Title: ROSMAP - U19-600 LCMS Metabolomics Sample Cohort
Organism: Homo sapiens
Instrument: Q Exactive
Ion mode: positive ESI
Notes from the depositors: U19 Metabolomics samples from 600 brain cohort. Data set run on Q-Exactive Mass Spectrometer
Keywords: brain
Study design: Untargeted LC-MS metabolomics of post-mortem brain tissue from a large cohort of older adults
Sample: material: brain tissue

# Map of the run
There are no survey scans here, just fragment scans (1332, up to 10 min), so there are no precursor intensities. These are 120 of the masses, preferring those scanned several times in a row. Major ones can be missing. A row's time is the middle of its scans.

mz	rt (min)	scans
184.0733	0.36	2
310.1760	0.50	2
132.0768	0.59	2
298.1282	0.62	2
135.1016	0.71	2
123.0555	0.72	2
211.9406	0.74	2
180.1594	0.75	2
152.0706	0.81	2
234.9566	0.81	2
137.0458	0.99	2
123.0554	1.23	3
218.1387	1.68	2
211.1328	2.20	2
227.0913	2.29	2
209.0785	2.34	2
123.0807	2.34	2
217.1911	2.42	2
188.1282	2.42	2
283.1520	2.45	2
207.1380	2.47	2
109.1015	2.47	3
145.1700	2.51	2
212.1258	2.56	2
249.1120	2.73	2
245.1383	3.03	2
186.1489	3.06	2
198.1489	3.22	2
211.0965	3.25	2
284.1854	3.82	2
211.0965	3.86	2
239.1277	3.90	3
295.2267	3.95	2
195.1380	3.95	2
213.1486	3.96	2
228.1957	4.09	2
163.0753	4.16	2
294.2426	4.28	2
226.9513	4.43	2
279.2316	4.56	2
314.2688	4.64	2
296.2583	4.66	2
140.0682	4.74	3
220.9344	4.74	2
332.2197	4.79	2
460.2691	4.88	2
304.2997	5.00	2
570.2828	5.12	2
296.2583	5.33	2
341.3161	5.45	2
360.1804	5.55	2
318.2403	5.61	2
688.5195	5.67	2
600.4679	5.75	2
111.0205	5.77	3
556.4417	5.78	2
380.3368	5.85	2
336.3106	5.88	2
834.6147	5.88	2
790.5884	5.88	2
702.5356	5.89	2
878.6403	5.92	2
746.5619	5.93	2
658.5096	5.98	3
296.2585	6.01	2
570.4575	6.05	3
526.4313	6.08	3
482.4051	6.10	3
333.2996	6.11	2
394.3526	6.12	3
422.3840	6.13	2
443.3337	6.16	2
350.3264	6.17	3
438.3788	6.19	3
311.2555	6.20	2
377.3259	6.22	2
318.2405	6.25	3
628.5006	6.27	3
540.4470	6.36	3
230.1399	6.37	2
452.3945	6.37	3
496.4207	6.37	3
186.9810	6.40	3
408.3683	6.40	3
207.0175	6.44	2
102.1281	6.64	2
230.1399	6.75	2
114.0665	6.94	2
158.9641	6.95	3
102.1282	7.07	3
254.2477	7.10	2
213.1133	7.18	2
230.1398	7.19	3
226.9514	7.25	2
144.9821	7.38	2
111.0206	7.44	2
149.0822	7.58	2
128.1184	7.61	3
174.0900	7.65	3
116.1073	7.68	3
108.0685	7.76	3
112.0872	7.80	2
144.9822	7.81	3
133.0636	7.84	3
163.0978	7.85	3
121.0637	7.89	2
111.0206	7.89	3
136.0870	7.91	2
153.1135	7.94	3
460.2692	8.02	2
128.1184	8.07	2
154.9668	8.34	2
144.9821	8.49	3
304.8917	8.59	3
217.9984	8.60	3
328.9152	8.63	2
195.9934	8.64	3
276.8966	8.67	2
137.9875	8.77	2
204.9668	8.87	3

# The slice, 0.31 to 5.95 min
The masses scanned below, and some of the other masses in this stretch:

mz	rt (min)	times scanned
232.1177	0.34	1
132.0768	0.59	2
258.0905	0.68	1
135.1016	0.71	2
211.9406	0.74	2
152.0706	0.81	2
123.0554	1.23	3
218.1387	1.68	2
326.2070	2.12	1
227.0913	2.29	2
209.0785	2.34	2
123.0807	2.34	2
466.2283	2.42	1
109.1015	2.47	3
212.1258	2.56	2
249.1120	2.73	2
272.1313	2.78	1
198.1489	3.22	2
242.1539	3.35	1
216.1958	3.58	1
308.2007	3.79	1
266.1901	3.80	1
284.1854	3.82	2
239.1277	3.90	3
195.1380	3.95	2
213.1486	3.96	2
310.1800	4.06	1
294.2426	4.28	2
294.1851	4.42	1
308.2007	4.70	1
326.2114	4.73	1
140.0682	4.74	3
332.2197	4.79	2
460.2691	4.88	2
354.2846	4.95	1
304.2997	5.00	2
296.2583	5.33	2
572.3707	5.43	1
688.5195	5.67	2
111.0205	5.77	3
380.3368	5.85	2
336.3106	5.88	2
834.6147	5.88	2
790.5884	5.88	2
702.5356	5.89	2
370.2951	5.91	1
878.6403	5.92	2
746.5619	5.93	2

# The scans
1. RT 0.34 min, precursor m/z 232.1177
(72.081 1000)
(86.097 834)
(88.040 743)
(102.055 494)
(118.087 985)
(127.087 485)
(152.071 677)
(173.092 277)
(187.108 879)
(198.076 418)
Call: Likely formula C10H17NO5 ([M+H]+, ion C10H18NO5+). Confidence 0.94. Likely class: Carboxylic acids and derivatives.
Peaks:
198.076 C9H12NO4+
152.071 C8H10NO2+
118.087 C5H12NO2+
102.055 C4H8NO2+
88.040 C3H6NO2+
86.097 C5H12N+
72.081 C4H10N+

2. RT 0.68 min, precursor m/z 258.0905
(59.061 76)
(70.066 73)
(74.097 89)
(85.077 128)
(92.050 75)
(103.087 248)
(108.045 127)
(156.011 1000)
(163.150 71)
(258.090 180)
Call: Likely formula C10H15N3O3S ([M+H]+, ion C10H16N3O3S+). Confidence 0.97. Likely class: Benzene and substituted derivatives.
Peaks:
258.090 C10H16N3O3S+ precursor
156.011 C6H6NO2S+
108.045 C6H6NO+
103.087 C4H11N2O+
92.050 C6H6N+
85.077 C4H9N2+
74.097 C4H12N+
70.066 C4H8N+
59.061 C2H7N2+

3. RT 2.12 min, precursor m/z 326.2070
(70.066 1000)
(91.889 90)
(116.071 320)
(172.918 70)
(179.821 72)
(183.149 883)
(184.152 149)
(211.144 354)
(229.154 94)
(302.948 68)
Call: Likely formula C16H27N3O4 ([M+H]+, ion C16H28N3O4+). Confidence 0.97. Likely class: Carboxylic acids and derivatives.
Peaks:
229.154 C11H21N2O3+ loss of C5H7NO
211.144 C11H19N2O2+
183.149 C10H19N2O+
116.071 C5H10NO2+
70.066 C4H8N+
Chance of each structure for C16H27N3O4 [M+H]+:
Pro-Leu-Pro, CC(C)CC(NC(=O)C1CCCN1)C(=O)N1CCCC1C(=O)O: 21%
Pro-Ile-Pro, CCC(C)C(NC(=O)C1CCCN1)C(=O)N1CCCC1C(=O)O: 18%
something else: 61%

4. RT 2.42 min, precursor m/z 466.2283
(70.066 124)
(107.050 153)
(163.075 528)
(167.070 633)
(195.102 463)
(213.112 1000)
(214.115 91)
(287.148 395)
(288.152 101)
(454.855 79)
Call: Likely formula C20H32O11 ([M+NH4]+, ion C20H36NO11+). Confidence 0.98.
Peaks:
213.112 C11H17O4+
195.102 C11H15O3+
167.070 C9H11O3+
163.075 C10H11O2+
107.050 C7H7O+
Chance of each structure for C20H32O11 [M+NH4]+:
COc1cc(CCCO)cc(OC)c1OC(CO)COC1OC(CO)C(O)C(O)C1O (in silico): 14%
COc1cc(OC(CO)COC2OC(CO)C(O)C(O)C2O)c(OC)cc1CCCO: 6%
something else: 80%

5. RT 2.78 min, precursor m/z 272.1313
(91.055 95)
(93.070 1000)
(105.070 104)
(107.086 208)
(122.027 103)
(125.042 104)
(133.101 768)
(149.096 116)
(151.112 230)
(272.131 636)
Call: Best ion formula, uncertain: C13H22NO3S+. Confidence 0.78.
Peaks:
272.131 C13H22NO3S+ precursor
151.112 C10H15O+
149.096 C10H13O+
133.101 C10H13+
125.042 C7H9S+
122.027 C3H8NO2S+
107.086 C8H11+
105.070 C8H9+
93.070 C7H9+
91.055 C7H7+

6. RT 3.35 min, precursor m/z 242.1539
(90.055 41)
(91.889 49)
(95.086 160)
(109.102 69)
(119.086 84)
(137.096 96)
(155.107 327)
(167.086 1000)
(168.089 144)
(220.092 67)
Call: Ion formula C16H20NO+; adduct and structure open. Confidence 0.97. Likely class: Benzene and substituted derivatives.
Peaks:
167.086 C13H11+ loss of C3H9NO
137.096 C9H13O+
119.086 C9H11+
109.102 C8H13+
95.086 C7H11+

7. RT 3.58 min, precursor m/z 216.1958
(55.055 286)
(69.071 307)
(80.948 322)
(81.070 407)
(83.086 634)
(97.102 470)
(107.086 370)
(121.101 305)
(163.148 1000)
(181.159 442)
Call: Ion formula C12H26NO2+; adduct and structure open. Confidence 1.00. Likely class: Fatty Acyls.
Peaks:
181.159 C12H21O+ loss of H2O + NH3
163.148 C12H19+ loss of 2 H2O + NH3
121.101 C9H13+
107.086 C8H11+
97.102 C7H13+
83.086 C6H11+
81.070 C6H9+
69.071 C5H9+
55.055 C4H7+

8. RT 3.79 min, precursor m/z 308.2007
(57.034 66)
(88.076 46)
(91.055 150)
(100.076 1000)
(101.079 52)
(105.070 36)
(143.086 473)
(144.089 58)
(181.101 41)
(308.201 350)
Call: Ion formula C21H26NO+; adduct and structure open. Confidence 1.00.
Peaks:
308.201 C21H26NO+ precursor
181.101 C14H13+
143.086 C11H11+
100.076 C5H10NO+
91.055 C7H7+
88.076 C4H10NO+
57.034 C3H5O+
Chance of each structure for C21H27NO2 [M+H-H2O]+:
CCC(=O)N(C)CC(C)C(O)(Cc1ccccc1)c1ccccc1: 4%
3-methyl-4-morpholin-4-yl-1,2-diphenylbutan-2-ol, CC(CN1CCOCC1)C(O)(Cc1ccccc1)c1ccccc1: 3%
Norpropoxyphene, CCC(=O)OC(Cc1ccccc1)(c1ccccc1)C(C)CNC: 3%
something else: 90%

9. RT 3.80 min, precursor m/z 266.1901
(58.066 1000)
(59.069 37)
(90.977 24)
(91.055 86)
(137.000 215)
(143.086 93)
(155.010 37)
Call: Likely formula C19H23N ([M+H]+, ion C19H24N+). Confidence 0.83.
Peaks:
143.086 C11H11+
91.055 C7H7+
58.066 C3H8N+

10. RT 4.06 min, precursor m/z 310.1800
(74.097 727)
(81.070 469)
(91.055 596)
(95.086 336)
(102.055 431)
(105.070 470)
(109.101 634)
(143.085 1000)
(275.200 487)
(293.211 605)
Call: Best ion formula, uncertain: C20H24NO2+. Confidence 0.82.
Peaks:
143.085 C11H11+
109.101 C8H13+
105.070 C8H9+
102.055 C4H8NO2+
95.086 C7H11+
91.055 C7H7+
81.070 C6H9+
74.097 C4H12N+

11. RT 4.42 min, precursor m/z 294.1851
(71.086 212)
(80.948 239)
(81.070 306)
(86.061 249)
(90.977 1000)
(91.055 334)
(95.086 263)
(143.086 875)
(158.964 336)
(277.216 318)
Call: Best ion formula, uncertain: C20H24NO+. The call may need more than this one scan. Confidence 0.66.
Peaks:
143.086 C11H11+
95.086 C7H11+
91.055 C7H7+
86.061 C4H8NO+
81.070 C6H9+
71.086 C5H11+
Chance of each structure for C20H23NO [M+H]+:
E-10-Hydroxyamitriptyline, CN(C)CCC=C1c2ccccc2CC(O)c2ccccc21: 45%
CN(C)CCCC1(O)c2ccccc2C=Cc2ccccc21: 3%
something else: 52%

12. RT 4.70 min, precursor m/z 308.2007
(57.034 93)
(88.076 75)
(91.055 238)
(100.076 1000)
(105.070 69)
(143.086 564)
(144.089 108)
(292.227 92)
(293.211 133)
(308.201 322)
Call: Ion formula C21H26NO+; adduct and structure open. Confidence 1.00.
Peaks:
308.201 C21H26NO+ precursor
143.086 C11H11+
105.070 C8H9+
100.076 C5H10NO+
91.055 C7H7+
88.076 C4H10NO+
57.034 C3H5O+
Chance of each structure for C21H27NO2 [M+H-H2O]+:
CCC(=O)N(C)CC(C)C(O)(Cc1ccccc1)c1ccccc1: 4%
3-methyl-4-morpholin-4-yl-1,2-diphenylbutan-2-ol, CC(CN1CCOCC1)C(O)(Cc1ccccc1)c1ccccc1: 3%
Norpropoxyphene, CCC(=O)OC(Cc1ccccc1)(c1ccccc1)C(C)CNC: 3%
something else: 90%

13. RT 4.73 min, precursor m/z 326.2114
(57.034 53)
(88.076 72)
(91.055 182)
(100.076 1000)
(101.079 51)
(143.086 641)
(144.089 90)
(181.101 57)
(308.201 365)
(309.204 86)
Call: Tentatively CCC(=O)N(C)CC(C)C(O)(Cc1ccccc1)c1ccccc1 (C21H27NO2, [M+H]+). Confidence 0.67.
Peaks:
308.201 C21H26NO+ loss of H2O
181.101 C14H13+
143.086 C11H11+
100.076 C5H10NO+
91.055 C7H7+
88.076 C4H10NO+
57.034 C3H5O+
Chance of each structure for C21H27NO2 [M+H]+:
CCC(=O)N(C)CC(C)C(O)(Cc1ccccc1)c1ccccc1: 67%
Norpropoxyphene, CCC(=O)OC(Cc1ccccc1)(c1ccccc1)C(C)CNC: 8%
something else: 25%

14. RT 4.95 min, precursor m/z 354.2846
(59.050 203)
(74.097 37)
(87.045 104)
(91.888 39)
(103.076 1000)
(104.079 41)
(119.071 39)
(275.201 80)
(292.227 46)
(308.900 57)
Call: Likely formula C17H36O6 ([M+NH4]+, ion C17H40NO6+). Confidence 0.91. Likely class: Organooxygen compounds.
Peaks:
103.076 C5H11O2+
87.045 C4H7O2+
59.050 C3H7O+
Chance of each structure for C17H36O6 [M+NH4]+:
CCCCOCCOCCOCOCCOCCOCCCC: 42%
something else: 58%

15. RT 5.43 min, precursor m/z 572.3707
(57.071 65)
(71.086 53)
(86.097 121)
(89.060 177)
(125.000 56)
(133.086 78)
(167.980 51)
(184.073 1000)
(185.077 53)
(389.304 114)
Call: Ion formula C30H55NO7P+; adduct and structure open. Confidence 0.98. Likely class: Glycerophospholipids.
Peaks:
184.073 C5H15NO4P+
125.000 C2H6O4P+
86.097 C5H12N+
71.086 C5H11+
57.071 C4H9+

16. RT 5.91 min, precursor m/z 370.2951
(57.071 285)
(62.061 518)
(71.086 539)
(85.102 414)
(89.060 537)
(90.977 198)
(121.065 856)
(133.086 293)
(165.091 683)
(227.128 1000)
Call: Ion formula C21H40NO4+; adduct and structure open. Confidence 1.00. Likely class: Phenol ethers.
Peaks:
227.128 C12H19O4+
165.091 C10H13O2+
121.065 C8H9O+
85.102 C6H13+
71.086 C5H11+
57.071 C4H9+

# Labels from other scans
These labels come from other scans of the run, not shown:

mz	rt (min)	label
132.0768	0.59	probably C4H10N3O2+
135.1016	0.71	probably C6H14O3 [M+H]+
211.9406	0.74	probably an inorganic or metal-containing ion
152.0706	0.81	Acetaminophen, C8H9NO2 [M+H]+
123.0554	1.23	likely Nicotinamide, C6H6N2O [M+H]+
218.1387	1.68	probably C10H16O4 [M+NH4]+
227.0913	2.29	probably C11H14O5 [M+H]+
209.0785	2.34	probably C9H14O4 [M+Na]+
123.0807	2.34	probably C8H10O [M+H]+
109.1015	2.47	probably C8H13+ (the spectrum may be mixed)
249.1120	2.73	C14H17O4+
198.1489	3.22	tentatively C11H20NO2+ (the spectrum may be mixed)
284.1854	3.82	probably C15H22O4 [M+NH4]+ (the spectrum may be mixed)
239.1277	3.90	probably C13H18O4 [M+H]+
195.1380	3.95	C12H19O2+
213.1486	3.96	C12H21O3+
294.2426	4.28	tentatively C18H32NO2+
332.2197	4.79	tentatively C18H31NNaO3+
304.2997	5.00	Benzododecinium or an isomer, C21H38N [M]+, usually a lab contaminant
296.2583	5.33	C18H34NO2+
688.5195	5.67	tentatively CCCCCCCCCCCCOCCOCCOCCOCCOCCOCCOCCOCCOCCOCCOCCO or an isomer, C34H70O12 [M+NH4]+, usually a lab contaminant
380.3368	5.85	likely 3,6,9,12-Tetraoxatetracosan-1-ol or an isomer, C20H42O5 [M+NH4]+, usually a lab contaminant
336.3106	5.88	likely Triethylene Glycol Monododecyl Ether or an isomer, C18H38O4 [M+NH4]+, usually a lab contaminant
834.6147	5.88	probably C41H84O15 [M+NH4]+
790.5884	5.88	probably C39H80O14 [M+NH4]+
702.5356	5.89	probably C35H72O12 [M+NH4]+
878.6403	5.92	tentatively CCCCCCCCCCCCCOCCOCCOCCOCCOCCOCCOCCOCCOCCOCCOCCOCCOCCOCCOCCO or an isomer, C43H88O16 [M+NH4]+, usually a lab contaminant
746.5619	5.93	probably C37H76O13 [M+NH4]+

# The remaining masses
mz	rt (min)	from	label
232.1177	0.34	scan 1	probably C10H17NO5 [M+H]+
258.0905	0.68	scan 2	probably C10H15N3O3S [M+H]+
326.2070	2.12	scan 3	probably C16H27N3O4 [M+H]+
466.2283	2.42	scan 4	probably C20H32O11 [M+NH4]+
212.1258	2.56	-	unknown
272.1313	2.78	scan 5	tentatively C13H22NO3S+
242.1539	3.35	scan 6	C16H20NO+
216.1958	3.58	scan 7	C12H26NO2+
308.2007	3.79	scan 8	C21H26NO+
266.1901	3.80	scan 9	probably C19H23N [M+H]+
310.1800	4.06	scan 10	tentatively C20H24NO2+
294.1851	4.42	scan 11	tentatively C20H24NO+
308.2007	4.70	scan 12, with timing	probably [M+H-H2O]+ of the molecule that gives 326.2114 (tentatively CCC(=O)N(C)CC(C)C(O)(Cc1ccccc1)c1ccccc1)
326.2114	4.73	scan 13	tentatively CCC(=O)N(C)CC(C)C(O)(Cc1ccccc1)c1ccccc1, C21H27NO2 [M+H]+
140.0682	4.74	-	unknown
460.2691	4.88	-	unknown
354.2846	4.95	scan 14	probably C17H36O6 [M+NH4]+
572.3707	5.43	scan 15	C30H55NO7P+
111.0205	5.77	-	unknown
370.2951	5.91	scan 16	C21H40NO4+, in a PEG-type series, so probably a contaminant

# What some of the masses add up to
- At 4.73 min, 2 masses probably come from one molecule, tentatively CCC(=O)N(C)CC(C)C(O)(Cc1ccccc1)c1ccccc1 (C21H27NO2): 326.2114 [M+H]+ and 308.2007 [M+H-H2O]+.